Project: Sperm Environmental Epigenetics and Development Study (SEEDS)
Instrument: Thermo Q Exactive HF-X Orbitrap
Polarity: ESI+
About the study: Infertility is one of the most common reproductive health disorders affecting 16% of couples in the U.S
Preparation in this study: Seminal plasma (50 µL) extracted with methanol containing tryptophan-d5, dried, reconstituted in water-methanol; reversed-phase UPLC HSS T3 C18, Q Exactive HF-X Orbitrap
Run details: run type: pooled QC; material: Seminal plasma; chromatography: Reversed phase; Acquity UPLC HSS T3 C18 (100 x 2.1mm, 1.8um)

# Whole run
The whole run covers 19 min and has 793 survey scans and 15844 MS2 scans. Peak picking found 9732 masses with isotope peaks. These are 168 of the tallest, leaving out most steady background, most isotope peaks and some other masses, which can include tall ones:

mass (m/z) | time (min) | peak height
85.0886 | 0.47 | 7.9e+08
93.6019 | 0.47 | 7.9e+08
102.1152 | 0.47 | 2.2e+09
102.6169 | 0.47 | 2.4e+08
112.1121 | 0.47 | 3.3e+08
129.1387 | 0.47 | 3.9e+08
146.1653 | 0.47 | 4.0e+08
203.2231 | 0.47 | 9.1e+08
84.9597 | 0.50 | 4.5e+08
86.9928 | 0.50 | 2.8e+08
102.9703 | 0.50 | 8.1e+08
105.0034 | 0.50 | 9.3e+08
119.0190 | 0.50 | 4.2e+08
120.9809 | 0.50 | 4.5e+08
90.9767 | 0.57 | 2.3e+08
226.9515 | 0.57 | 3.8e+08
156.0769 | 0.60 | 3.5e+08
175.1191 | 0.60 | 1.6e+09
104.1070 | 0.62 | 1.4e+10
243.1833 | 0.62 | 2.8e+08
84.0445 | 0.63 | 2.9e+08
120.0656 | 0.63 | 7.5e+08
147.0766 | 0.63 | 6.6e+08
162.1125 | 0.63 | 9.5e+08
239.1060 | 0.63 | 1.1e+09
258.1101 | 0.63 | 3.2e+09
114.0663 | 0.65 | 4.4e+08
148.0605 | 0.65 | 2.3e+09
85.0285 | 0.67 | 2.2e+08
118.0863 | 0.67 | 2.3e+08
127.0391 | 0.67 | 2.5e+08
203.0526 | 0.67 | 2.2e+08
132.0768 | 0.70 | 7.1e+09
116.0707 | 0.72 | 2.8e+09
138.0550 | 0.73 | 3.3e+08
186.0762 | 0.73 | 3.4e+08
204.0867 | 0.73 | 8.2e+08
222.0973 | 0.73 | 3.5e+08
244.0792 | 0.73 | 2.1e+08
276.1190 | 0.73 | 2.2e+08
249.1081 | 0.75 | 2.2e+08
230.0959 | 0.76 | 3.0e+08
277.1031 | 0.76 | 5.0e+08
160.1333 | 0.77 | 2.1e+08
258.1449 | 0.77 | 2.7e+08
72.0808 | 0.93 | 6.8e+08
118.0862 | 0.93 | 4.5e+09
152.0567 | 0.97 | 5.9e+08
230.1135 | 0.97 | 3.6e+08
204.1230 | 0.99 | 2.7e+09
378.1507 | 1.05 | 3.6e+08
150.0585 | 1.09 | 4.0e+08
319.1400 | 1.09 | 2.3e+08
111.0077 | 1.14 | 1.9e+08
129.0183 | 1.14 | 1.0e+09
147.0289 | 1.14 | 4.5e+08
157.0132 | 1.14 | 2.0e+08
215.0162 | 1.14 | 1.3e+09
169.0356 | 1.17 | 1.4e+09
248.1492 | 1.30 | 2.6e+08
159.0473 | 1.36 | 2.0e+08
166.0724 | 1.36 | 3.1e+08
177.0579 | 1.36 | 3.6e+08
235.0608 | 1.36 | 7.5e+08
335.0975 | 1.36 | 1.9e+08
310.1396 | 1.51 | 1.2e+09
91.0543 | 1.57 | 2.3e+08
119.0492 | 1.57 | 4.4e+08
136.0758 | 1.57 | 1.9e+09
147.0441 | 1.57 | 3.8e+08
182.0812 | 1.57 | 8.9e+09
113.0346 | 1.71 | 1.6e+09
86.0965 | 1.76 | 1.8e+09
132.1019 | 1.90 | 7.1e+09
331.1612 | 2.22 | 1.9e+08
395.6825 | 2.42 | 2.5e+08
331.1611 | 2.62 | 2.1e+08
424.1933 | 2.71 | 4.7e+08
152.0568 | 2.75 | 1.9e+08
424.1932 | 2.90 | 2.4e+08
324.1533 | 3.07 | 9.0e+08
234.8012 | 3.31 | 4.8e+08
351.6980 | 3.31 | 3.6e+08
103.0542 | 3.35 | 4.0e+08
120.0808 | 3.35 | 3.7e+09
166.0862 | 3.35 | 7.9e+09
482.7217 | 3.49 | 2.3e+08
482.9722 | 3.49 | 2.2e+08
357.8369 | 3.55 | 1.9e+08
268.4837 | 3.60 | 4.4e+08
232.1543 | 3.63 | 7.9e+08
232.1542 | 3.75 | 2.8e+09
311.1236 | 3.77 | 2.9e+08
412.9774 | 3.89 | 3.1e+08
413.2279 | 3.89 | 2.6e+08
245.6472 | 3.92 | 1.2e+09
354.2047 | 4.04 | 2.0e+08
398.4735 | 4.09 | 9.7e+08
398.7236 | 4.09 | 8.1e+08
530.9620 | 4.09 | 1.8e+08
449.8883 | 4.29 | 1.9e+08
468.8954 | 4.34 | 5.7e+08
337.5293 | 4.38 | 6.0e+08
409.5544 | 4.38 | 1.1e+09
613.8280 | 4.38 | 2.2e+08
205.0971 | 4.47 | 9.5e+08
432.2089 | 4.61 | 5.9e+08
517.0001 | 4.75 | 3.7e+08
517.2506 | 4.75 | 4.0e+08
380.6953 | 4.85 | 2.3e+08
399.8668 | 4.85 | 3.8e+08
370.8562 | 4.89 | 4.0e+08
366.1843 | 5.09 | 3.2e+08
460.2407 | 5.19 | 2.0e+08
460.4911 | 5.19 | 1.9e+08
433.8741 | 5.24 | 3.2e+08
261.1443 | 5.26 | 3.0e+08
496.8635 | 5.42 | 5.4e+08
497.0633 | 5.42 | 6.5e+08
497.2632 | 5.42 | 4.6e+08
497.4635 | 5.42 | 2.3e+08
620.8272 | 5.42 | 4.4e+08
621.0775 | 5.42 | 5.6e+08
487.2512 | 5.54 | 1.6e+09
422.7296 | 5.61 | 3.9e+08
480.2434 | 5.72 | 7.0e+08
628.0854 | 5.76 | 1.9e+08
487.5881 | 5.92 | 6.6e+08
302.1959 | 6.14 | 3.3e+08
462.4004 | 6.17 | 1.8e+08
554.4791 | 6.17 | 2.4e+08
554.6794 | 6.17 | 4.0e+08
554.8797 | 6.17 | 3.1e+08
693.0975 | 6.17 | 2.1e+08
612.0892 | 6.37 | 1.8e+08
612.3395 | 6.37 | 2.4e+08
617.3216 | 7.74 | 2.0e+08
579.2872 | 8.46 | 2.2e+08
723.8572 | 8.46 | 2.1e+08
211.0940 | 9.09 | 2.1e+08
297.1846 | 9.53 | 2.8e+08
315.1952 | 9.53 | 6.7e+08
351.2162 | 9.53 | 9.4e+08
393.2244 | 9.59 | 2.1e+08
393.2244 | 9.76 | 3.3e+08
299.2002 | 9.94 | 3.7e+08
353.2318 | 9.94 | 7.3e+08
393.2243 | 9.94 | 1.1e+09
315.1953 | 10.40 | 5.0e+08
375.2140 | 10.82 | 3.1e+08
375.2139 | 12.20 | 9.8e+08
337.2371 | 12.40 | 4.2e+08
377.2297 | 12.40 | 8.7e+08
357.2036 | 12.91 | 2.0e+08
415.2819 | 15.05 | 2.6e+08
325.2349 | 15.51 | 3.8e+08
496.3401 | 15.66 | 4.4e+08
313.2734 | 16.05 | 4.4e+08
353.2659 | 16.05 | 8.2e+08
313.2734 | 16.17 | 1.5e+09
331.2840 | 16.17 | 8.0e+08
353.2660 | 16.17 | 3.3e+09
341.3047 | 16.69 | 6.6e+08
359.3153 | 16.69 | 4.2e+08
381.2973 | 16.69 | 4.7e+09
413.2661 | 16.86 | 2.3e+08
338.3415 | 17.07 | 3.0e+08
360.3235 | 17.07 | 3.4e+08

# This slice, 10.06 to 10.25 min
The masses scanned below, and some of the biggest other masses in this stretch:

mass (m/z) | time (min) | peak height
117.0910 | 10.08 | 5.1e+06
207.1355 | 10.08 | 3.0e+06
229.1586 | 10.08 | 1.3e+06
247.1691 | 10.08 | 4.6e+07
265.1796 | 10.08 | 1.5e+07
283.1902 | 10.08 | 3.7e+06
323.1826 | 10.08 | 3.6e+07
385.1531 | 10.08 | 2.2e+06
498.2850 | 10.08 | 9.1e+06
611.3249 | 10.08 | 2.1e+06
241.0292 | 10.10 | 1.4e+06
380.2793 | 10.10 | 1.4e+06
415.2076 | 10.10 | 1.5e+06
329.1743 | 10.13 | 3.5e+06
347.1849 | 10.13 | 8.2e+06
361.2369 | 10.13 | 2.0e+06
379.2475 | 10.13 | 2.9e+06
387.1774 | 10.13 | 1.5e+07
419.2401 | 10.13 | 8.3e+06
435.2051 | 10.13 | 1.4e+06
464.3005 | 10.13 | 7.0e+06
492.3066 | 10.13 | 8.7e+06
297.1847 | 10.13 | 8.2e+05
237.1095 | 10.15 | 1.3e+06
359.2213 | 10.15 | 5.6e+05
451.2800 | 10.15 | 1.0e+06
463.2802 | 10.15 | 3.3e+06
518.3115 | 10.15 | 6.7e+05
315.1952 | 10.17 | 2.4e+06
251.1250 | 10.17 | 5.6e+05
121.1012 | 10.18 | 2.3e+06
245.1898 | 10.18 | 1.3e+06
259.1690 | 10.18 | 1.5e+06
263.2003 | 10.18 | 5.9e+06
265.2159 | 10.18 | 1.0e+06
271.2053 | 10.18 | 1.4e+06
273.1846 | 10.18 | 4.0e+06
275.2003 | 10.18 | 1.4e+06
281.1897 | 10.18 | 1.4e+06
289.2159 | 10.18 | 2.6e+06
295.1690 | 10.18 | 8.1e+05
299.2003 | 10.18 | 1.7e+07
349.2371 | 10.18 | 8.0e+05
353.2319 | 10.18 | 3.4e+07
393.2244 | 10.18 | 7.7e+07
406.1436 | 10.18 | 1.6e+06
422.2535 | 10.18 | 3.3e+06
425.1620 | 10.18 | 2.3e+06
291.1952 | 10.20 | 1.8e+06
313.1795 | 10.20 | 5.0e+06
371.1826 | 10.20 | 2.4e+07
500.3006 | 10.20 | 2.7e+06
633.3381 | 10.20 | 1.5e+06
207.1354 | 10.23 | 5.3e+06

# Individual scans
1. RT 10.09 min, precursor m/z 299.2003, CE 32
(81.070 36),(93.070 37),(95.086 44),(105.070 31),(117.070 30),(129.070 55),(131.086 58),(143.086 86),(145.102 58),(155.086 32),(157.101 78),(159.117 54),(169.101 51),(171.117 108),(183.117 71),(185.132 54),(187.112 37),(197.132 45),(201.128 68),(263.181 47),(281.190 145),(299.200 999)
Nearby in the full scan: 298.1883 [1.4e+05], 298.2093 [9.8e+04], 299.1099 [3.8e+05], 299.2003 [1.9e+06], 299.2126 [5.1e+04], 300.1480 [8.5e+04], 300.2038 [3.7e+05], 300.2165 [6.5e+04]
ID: The ion is C20H27O2+.
Annotated peaks: 299.200 C20H27O2+ (precursor); 281.190 C20H25O+ (H2O lost); 201.128 C14H17O+ (C6H10O lost); 197.132 C15H17+; 187.112 C13H15O+; 185.132 C14H17+; 183.117 C14H15+; 171.117 C13H15+; 169.101 C13H13+; 159.117 C12H15+; 157.101 C12H13+; 155.086 C12H11+; 145.102 C11H13+; 143.086 C11H11+; 131.086 C10H11+; 129.070 C10H9+; 117.070 C9H9+; 105.070 C8H9+; 95.086 C7H11+; 93.070 C7H9+; 81.070 C6H9+

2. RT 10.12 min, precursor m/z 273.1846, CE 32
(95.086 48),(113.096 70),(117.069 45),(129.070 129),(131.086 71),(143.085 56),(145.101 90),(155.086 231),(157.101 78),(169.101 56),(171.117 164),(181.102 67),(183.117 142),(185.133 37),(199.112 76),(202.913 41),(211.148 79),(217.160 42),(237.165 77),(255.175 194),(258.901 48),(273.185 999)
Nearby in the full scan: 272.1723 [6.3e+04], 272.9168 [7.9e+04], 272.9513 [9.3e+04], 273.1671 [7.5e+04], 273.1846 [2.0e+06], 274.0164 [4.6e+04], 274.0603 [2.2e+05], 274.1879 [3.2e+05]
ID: The ion is C18H25O2+.
Annotated peaks: 273.185 C18H25O2+ (precursor); 255.175 C18H23O+ (H2O lost); 217.160 C15H21O+ (C3H4O lost); 211.148 C16H19+ (C2H6O2 lost); 199.112 C14H15O+ (C4H10O lost); 185.133 C14H17+ (C4H8O2 lost); 183.117 C14H15+ (C4H10O2 lost); 171.117 C13H15+; 169.101 C13H13+; 157.101 C12H13+; 155.086 C12H11+; 145.101 C11H13+; 143.085 C11H11+; 131.086 C10H11+; 129.070 C10H9+; 117.069 C9H9+; 113.096 C7H13O+; 95.086 C7H11+

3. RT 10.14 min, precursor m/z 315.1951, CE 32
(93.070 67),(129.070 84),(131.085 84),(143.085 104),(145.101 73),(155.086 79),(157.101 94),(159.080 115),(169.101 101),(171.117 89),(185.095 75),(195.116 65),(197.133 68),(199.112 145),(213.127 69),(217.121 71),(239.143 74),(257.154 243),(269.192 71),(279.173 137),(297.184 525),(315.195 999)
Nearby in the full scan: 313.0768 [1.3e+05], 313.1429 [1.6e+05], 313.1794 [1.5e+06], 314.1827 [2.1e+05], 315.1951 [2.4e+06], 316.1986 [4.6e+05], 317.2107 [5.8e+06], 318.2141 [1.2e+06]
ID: The ion is C20H27O3+.
Annotated peaks: 315.195 C20H27O3+ (precursor); 297.184 C20H25O2+ (H2O lost); 257.154 C17H21O2+ (C3H6O lost); 239.143 C17H19O+ (C3H8O2 lost); 213.127 C15H17O+; 199.112 C14H15O+; 197.133 C15H17+; 195.116 C15H15+; 185.095 C13H13O+; 171.117 C13H15+; 169.101 C13H13+; 159.080 C11H11O+; 157.101 C12H13+; 155.086 C12H11+; 145.101 C11H13+; 143.085 C11H11+; 131.085 C10H11+; 129.070 C10H9+; 93.070 C7H9+

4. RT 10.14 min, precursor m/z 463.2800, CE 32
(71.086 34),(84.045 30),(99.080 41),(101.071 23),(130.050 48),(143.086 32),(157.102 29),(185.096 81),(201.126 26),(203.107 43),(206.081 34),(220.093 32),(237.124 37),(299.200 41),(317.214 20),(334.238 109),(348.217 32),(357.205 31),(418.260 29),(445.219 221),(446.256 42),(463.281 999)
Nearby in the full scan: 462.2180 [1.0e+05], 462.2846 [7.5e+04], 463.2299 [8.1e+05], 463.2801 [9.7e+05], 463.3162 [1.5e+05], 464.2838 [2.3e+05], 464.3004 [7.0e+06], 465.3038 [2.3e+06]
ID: Best ion formula, uncertain: C25H39N2O6+. This ion alone may not settle the call.
Annotated peaks: 463.281 C25H39N2O6+ (precursor); 446.256 C25H36NO6+ (NH3 lost); 418.260 C24H36NO5+ (CH3NO lost); 348.217 C20H30NO4+; 334.238 C20H32NO3+; 237.124 C12H17N2O3+; 206.081 C11H12NO3+; 203.107 C13H15O2+; 185.096 C13H13O+; 157.102 C12H13+; 143.086 C11H11+; 130.050 C5H8NO3+; 101.071 C4H9N2O+; 99.080 C6H11O+; 84.045 C4H6NO+; 71.086 C5H11+

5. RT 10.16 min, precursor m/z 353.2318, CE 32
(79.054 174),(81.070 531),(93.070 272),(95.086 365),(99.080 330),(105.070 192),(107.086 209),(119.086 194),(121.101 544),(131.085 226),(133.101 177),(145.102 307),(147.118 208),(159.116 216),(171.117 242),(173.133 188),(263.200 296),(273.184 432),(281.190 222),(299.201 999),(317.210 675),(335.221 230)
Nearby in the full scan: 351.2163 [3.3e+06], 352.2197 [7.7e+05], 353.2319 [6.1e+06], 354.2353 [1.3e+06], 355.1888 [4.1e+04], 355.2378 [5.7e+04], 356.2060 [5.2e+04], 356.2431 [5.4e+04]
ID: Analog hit: 16,16-dimethyl Prostaglandin E1 | CCCCC(C)(C)C(O)C=CC1C(O)CC(=O)C1CCCCCCC(=O)O | [M+H]+ | delta -30.0470 | -C2H6. Ion C20H33O5+, neutral C20H32O5. Treat the relationship as a lead only.
Annotated peaks: 335.221 C20H31O4+ (H2O lost); 317.210 C20H29O3+ (2 H2O lost); 299.201 C20H27O2+ (3 H2O lost); 281.190 C20H25O+; 273.184 C18H25O2+; 173.133 C13H17+; 171.117 C13H15+; 159.116 C12H15+; 147.118 C11H15+; 145.102 C11H13+; 133.101 C10H13+; 131.085 C10H11+; 121.101 C9H13+; 107.086 C8H11+; 105.070 C8H9+; 95.086 C7H11+; 93.070 C7H9+; 81.070 C6H9+; 79.054 C6H7+

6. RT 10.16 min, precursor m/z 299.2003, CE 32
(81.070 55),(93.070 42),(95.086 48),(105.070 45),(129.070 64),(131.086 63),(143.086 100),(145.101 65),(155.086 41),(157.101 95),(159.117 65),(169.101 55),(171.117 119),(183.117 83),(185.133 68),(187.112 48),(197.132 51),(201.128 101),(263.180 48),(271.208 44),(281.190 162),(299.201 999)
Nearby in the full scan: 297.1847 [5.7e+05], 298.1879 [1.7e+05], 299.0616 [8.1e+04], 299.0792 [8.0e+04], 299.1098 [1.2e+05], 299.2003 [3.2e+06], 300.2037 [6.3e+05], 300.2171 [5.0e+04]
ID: The ion is C20H27O2+.
Annotated peaks: 299.201 C20H27O2+ (precursor); 281.190 C20H25O+ (H2O lost); 263.180 C20H23+ (2 H2O lost); 201.128 C14H17O+ (C6H10O lost); 197.132 C15H17+; 187.112 C13H15O+; 185.133 C14H17+; 183.117 C14H15+; 171.117 C13H15+; 169.101 C13H13+; 159.117 C12H15+; 157.101 C12H13+; 155.086 C12H11+; 145.101 C11H13+; 143.086 C11H11+; 131.086 C10H11+; 129.070 C10H9+; 105.070 C8H9+; 95.086 C7H11+; 93.070 C7H9+; 81.070 C6H9+

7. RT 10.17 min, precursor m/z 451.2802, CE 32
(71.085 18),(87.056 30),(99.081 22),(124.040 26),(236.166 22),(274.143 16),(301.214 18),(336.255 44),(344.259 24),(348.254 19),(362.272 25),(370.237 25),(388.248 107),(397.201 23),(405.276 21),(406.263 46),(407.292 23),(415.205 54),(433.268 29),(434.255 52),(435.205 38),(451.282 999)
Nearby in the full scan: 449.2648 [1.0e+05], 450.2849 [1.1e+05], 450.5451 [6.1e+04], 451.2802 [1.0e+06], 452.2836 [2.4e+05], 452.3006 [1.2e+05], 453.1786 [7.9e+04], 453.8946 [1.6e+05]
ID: Ion C24H39N2O6+, likely [M+H]+ of C24H38N2O6; structure open.
Chance of each structure for C24H38N2O6 [M+H]+: 0.14 CCCCCC(=O)C=CC1CCC(=O)C1CCCCCCC(=O)NC(CC(N)=O)C(=O)O (in silico); 0.86 none of these
Annotated peaks: 451.282 C24H39N2O6+ (precursor); 434.255 C24H36NO6+ (NH3 lost); 407.292 C23H39N2O4+ (CO2 lost); 405.276 C23H37N2O4+ (CH2O2 lost); 388.248 C23H34NO4+ (CH5NO2 lost); 370.237 C23H32NO3+; 348.254 C21H34NO3+; 344.259 C22H34NO2+; 336.255 C20H34NO3+; 274.143 C16H20NO3+; 124.040 C6H6NO2+; 99.081 C6H11O+; 87.056 C3H7N2O+; 71.085 C5H11+

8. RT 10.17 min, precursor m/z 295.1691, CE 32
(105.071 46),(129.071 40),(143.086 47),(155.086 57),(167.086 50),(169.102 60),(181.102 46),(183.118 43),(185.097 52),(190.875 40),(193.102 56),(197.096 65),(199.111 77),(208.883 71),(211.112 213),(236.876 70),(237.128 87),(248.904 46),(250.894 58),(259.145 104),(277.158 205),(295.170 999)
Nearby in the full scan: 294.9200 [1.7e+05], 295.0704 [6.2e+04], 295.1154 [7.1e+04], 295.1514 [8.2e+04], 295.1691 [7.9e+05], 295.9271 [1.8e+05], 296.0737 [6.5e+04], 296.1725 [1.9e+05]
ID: The ion is C20H23O2+.
Annotated peaks: 295.170 C20H23O2+ (precursor); 237.128 C17H17O+ (C3H6O lost); 211.112 C15H15O+ (C5H8O lost); 197.096 C14H13O+ (C6H10O lost); 193.102 C15H13+; 185.097 C13H13O+; 183.118 C14H15+; 181.102 C14H13+; 169.102 C13H13+; 167.086 C13H11+; 155.086 C12H11+; 143.086 C11H11+; 105.071 C8H9+

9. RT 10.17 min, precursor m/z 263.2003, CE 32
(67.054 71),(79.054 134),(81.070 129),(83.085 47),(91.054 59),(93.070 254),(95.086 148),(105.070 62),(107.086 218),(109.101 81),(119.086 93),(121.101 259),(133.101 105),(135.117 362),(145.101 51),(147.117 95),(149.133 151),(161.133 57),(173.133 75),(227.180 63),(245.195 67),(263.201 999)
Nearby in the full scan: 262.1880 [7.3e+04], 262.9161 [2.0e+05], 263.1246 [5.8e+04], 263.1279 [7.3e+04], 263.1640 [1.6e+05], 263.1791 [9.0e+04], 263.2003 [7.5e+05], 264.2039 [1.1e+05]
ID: The ion is C17H27O2+.
Annotated peaks: 263.201 C17H27O2+ (precursor); 227.180 C17H23+ (2 H2O lost); 173.133 C13H17+ (C4H10O2 lost); 161.133 C12H17+; 149.133 C11H17+; 147.117 C11H15+; 145.101 C11H13+; 135.117 C10H15+; 133.101 C10H13+; 121.101 C9H13+; 119.086 C9H11+; 109.101 C8H13+; 107.086 C8H11+; 105.070 C8H9+; 95.086 C7H11+; 93.070 C7H9+; 91.054 C7H7+; 83.085 C6H11+; 81.070 C6H9+; 79.054 C6H7+; 67.054 C5H7+

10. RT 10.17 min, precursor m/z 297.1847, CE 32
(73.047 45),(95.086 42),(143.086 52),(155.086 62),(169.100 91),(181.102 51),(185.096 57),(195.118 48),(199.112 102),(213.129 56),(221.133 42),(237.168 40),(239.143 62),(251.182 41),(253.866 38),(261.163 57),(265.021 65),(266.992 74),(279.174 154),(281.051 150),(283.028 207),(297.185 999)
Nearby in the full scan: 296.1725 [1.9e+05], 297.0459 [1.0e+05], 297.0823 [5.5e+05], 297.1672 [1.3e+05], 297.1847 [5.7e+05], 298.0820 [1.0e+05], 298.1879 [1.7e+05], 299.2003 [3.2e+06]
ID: Best ion formula, uncertain: C20H25O2+. The spectrum may be mixed.
Annotated peaks: 297.185 C20H25O2+ (precursor); 279.174 C20H23O+ (H2O lost); 261.163 C20H21+ (2 H2O lost); 239.143 C17H19O+ (C3H6O lost); 221.133 C17H17+ (C3H8O2 lost); 199.112 C14H15O+ (C6H10O lost); 195.118 C15H15+; 185.096 C13H13O+; 181.102 C14H13+; 155.086 C12H11+; 143.086 C11H11+; 95.086 C7H11+

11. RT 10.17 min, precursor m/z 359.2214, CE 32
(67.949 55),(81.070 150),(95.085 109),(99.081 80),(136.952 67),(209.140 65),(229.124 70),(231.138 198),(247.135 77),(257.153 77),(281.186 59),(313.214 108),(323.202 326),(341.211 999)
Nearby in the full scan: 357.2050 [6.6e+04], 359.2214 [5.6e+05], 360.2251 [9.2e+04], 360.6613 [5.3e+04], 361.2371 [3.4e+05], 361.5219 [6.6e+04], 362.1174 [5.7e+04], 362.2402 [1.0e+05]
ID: Mass differences fit H2O to 341.211. By mass alone: 99.081 C6H11O+, 95.085 C7H11+, 81.070 C6H9+. No formula scored well. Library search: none.

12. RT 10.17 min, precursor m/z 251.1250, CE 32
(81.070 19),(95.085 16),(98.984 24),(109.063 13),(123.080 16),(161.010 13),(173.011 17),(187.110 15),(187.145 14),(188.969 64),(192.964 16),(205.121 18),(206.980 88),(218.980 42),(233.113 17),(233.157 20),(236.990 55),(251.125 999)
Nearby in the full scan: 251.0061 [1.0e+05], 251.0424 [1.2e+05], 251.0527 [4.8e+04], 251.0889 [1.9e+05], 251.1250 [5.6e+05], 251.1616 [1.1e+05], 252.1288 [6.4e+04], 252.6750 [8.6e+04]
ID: By mass alone: 123.080 C8H11O+, 81.070 C6H9+. No formula scored well. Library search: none. The spectrum may be mixed.

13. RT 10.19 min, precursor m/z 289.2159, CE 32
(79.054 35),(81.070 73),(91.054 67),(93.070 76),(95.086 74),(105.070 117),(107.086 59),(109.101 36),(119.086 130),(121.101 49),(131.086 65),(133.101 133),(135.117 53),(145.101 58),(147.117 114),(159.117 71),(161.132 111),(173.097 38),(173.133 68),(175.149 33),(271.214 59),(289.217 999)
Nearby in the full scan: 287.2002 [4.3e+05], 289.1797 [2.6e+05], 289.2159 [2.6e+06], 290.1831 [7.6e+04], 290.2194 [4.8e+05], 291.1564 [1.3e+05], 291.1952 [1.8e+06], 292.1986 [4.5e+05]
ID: The ion is C19H29O2+.
Annotated peaks: 289.217 C19H29O2+ (precursor); 175.149 C13H19+; 173.133 C13H17+; 173.097 C12H13O+; 161.132 C12H17+; 159.117 C12H15+; 147.117 C11H15+; 145.101 C11H13+; 135.117 C10H15+; 133.101 C10H13+; 131.086 C10H11+; 121.101 C9H13+; 119.086 C9H11+; 109.101 C8H13+; 107.086 C8H11+; 105.070 C8H9+; 95.086 C7H11+; 93.070 C7H9+; 91.054 C7H7+; 81.070 C6H9+; 79.054 C6H7+

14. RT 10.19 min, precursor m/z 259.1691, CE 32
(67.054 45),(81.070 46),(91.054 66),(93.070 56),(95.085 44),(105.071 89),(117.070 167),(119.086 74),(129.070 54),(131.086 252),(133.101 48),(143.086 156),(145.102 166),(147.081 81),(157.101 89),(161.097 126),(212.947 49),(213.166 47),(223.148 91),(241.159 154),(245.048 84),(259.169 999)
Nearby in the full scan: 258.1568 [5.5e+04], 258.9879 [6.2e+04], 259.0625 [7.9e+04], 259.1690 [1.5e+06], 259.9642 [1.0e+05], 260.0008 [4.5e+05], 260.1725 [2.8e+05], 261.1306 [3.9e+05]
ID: The ion is C17H23O2+.
Annotated peaks: 259.169 C17H23O2+ (precursor); 241.159 C17H21O+ (H2O lost); 223.148 C17H19+ (2 H2O lost); 161.097 C11H13O+ (C6H10O lost); 157.101 C12H13+; 147.081 C10H11O+; 145.102 C11H13+; 143.086 C11H11+; 133.101 C10H13+; 131.086 C10H11+; 129.070 C10H9+; 119.086 C9H11+; 117.070 C9H9+; 105.071 C8H9+; 95.085 C7H11+; 93.070 C7H9+; 91.054 C7H7+; 81.070 C6H9+; 67.054 C5H7+

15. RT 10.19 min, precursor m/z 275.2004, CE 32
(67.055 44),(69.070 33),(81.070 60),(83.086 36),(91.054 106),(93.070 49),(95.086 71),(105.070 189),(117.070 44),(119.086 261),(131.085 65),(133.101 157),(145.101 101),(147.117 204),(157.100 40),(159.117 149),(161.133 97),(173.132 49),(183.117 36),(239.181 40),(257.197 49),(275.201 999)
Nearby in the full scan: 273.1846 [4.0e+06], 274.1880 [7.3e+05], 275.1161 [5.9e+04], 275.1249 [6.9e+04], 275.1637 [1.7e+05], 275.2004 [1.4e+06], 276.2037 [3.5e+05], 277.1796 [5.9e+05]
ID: The ion is C18H27O2+.
Annotated peaks: 275.201 C18H27O2+ (precursor); 173.132 C13H17+; 161.133 C12H17+; 159.117 C12H15+; 157.100 C12H13+; 147.117 C11H15+; 145.101 C11H13+; 133.101 C10H13+; 131.085 C10H11+; 119.086 C9H11+; 117.070 C9H9+; 105.070 C8H9+; 95.086 C7H11+; 93.070 C7H9+; 91.054 C7H7+; 83.086 C6H11+; 81.070 C6H9+; 69.070 C5H9+; 67.055 C5H7+

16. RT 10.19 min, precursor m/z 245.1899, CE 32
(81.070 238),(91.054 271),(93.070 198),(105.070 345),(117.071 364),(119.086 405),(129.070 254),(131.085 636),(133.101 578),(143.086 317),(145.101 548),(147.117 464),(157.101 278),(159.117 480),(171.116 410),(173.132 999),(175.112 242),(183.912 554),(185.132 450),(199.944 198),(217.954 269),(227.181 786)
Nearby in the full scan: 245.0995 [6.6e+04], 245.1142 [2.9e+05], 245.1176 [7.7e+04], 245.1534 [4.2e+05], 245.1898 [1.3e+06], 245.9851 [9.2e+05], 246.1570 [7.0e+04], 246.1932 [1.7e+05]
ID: By mass alone: 173.132 C13H17+, 171.116 C13H15+, 159.117 C12H15+, 157.101 C12H13+, 147.117 C11H15+, 145.101 C11H13+, 143.086 C11H11+, 133.101 C10H13+, 131.085 C10H11+, 129.070 C10H9+, 119.086 C9H11+, 117.071 C9H9+, 105.070 C8H9+, 93.070 C7H9+, 91.054 C7H7+, 81.070 C6H9+. Commonly read as 91.054 (benzyl or tropylium), though other structures fit. No formula scored well. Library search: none.

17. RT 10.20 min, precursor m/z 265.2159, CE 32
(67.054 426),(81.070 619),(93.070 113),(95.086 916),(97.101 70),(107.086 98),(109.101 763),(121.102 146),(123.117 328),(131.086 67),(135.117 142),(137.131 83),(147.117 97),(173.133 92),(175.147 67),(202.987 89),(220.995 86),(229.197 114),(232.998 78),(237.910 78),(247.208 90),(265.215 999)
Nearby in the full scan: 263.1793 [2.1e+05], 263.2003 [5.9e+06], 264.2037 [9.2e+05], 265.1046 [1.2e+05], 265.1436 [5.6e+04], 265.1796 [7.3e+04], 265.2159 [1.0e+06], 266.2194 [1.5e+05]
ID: The ion is C17H29O2+. Class: Fatty Acyls.
Annotated peaks: 265.215 C17H29O2+ (precursor); 147.117 C11H15+; 135.117 C10H15+; 131.086 C10H11+; 123.117 C9H15+; 121.102 C9H13+; 109.101 C8H13+; 107.086 C8H11+; 97.101 C7H13+; 95.086 C7H11+; 93.070 C7H9+; 81.070 C6H9+; 67.054 C5H7+

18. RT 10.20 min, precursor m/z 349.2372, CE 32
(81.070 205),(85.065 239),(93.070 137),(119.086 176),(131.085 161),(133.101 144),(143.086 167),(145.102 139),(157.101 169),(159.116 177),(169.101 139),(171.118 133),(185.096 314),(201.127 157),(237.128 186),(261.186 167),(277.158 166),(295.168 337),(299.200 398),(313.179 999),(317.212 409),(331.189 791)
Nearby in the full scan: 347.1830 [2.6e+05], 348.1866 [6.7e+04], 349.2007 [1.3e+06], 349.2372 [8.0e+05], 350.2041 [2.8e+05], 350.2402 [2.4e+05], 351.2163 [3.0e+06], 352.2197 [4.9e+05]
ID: The ion is C21H33O4+. The spectrum may be mixed.
Annotated peaks: 317.212 C20H29O3+ (CH4O lost); 299.200 C20H27O2+; 201.127 C14H17O+; 185.096 C13H13O+; 171.118 C13H15+; 169.101 C13H13+; 159.116 C12H15+; 157.101 C12H13+; 145.102 C11H13+; 143.086 C11H11+; 133.101 C10H13+; 131.085 C10H11+; 119.086 C9H11+; 93.070 C7H9+; 85.065 C5H9O+; 81.070 C6H9+

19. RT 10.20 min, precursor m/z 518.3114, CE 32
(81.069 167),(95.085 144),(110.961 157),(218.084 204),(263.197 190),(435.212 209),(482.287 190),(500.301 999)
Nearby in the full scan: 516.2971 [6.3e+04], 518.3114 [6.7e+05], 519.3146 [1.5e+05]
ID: Ion C29H44NO7+, likely [M+H]+ of C29H43NO7; structure open. A better scan would help confirm this.
Annotated peaks: 500.301 C29H42NO6+ (H2O lost); 81.069 C6H9+

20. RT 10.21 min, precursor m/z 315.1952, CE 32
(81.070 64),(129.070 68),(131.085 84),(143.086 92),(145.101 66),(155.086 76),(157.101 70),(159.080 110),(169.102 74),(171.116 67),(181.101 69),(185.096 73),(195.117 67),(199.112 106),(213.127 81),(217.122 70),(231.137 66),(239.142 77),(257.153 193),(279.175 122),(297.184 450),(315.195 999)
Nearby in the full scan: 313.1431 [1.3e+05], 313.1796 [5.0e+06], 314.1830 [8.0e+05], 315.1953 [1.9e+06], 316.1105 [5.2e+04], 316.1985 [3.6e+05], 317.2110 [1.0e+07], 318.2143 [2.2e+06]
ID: The ion is C20H27O3+.
Annotated peaks: 315.195 C20H27O3+ (precursor); 297.184 C20H25O2+ (H2O lost); 279.175 C20H23O+ (2 H2O lost); 257.153 C17H21O2+ (C3H6O lost); 231.137 C15H19O2+ (C5H8O lost); 217.122 C14H17O2+ (C6H10O lost); 213.127 C15H17O+; 199.112 C14H15O+; 195.117 C15H15+; 185.096 C13H13O+; 181.101 C14H13+; 171.116 C13H15+; 169.102 C13H13+; 159.080 C11H11O+; 157.101 C12H13+; 155.086 C12H11+; 145.101 C11H13+; 143.086 C11H11+; 131.085 C10H11+; 129.070 C10H9+; 81.070 C6H9+

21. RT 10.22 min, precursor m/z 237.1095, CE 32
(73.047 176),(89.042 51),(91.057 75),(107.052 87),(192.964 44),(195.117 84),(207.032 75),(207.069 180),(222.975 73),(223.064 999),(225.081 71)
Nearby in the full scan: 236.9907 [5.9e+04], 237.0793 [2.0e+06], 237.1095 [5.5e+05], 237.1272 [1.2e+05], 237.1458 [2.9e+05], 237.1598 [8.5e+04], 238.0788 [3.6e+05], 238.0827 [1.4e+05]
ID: Reads as siloxane background ion. The spectrum may be mixed.

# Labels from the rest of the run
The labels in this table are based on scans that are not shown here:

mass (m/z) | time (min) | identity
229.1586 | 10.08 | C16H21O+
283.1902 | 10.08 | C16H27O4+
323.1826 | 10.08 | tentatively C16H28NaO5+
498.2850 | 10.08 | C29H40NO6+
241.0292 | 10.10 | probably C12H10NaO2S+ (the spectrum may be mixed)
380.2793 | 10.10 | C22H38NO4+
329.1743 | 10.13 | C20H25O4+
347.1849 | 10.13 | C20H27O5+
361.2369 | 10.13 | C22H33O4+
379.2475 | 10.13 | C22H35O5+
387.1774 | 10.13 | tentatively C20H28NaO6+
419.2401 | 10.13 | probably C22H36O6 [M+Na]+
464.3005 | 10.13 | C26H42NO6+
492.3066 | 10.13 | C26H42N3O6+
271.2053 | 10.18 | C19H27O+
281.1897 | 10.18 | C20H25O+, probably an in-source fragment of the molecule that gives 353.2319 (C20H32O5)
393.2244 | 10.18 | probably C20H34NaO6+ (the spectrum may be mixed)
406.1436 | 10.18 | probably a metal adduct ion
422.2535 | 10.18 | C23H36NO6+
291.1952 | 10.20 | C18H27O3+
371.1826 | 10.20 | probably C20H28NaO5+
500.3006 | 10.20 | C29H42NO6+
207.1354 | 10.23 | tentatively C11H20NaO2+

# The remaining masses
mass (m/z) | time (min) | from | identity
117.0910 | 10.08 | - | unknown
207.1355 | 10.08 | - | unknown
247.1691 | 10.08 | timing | probably [M+H-2H2O]+ of the molecule that gives 283.1902 (C16H26O4)
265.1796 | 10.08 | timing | probably [M+H-H2O]+ of the molecule that gives 283.1902 (C16H26O4)
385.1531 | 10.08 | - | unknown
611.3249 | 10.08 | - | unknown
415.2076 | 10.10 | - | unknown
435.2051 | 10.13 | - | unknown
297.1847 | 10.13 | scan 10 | tentatively C20H25O2+ (the spectrum may be mixed)
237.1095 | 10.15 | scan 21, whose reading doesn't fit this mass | unknown
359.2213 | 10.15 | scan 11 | unknown
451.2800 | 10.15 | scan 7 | probably C24H38N2O6 [M+H]+
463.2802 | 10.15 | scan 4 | tentatively C25H39N2O6+
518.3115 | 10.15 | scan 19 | probably C29H43NO7 [M+H]+
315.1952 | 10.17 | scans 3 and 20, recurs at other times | C20H27O3+ (perhaps background, or a peak's tail)
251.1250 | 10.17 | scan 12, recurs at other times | unknown (perhaps background, or a peak's tail)
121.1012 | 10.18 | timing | probably an in-source fragment of the molecule that gives 353.2319 (C20H32O5)
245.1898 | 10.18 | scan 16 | unknown
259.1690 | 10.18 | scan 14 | C17H23O2+
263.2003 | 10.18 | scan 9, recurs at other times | C17H27O2+ (perhaps background, or a peak's tail)
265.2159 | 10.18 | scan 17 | C17H29O2+
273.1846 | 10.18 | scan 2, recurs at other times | C18H25O2+ (perhaps background, or a peak's tail)
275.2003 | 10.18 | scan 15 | C18H27O2+
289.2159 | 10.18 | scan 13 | C19H29O2+
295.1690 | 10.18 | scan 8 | C20H23O2+
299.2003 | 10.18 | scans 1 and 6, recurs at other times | C20H27O2+ (perhaps background, or a peak's tail)
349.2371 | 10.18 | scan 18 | C21H33O4+ (the spectrum may be mixed)
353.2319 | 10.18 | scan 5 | probably C20H32O5 [M+H]+
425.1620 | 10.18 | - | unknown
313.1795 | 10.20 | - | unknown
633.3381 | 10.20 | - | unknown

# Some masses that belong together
- At 10.08 min, 3 masses probably come from one molecule, C16H26O4: 283.1902 [M+H]+, 265.1796 [M+H-H2O]+ and 247.1691 [M+H-2H2O]+.
- At 10.18 min, 3 masses probably come from one molecule, C20H32O5: 353.2319 [M+H]+, 121.1012 fragment and 281.1897 fragment.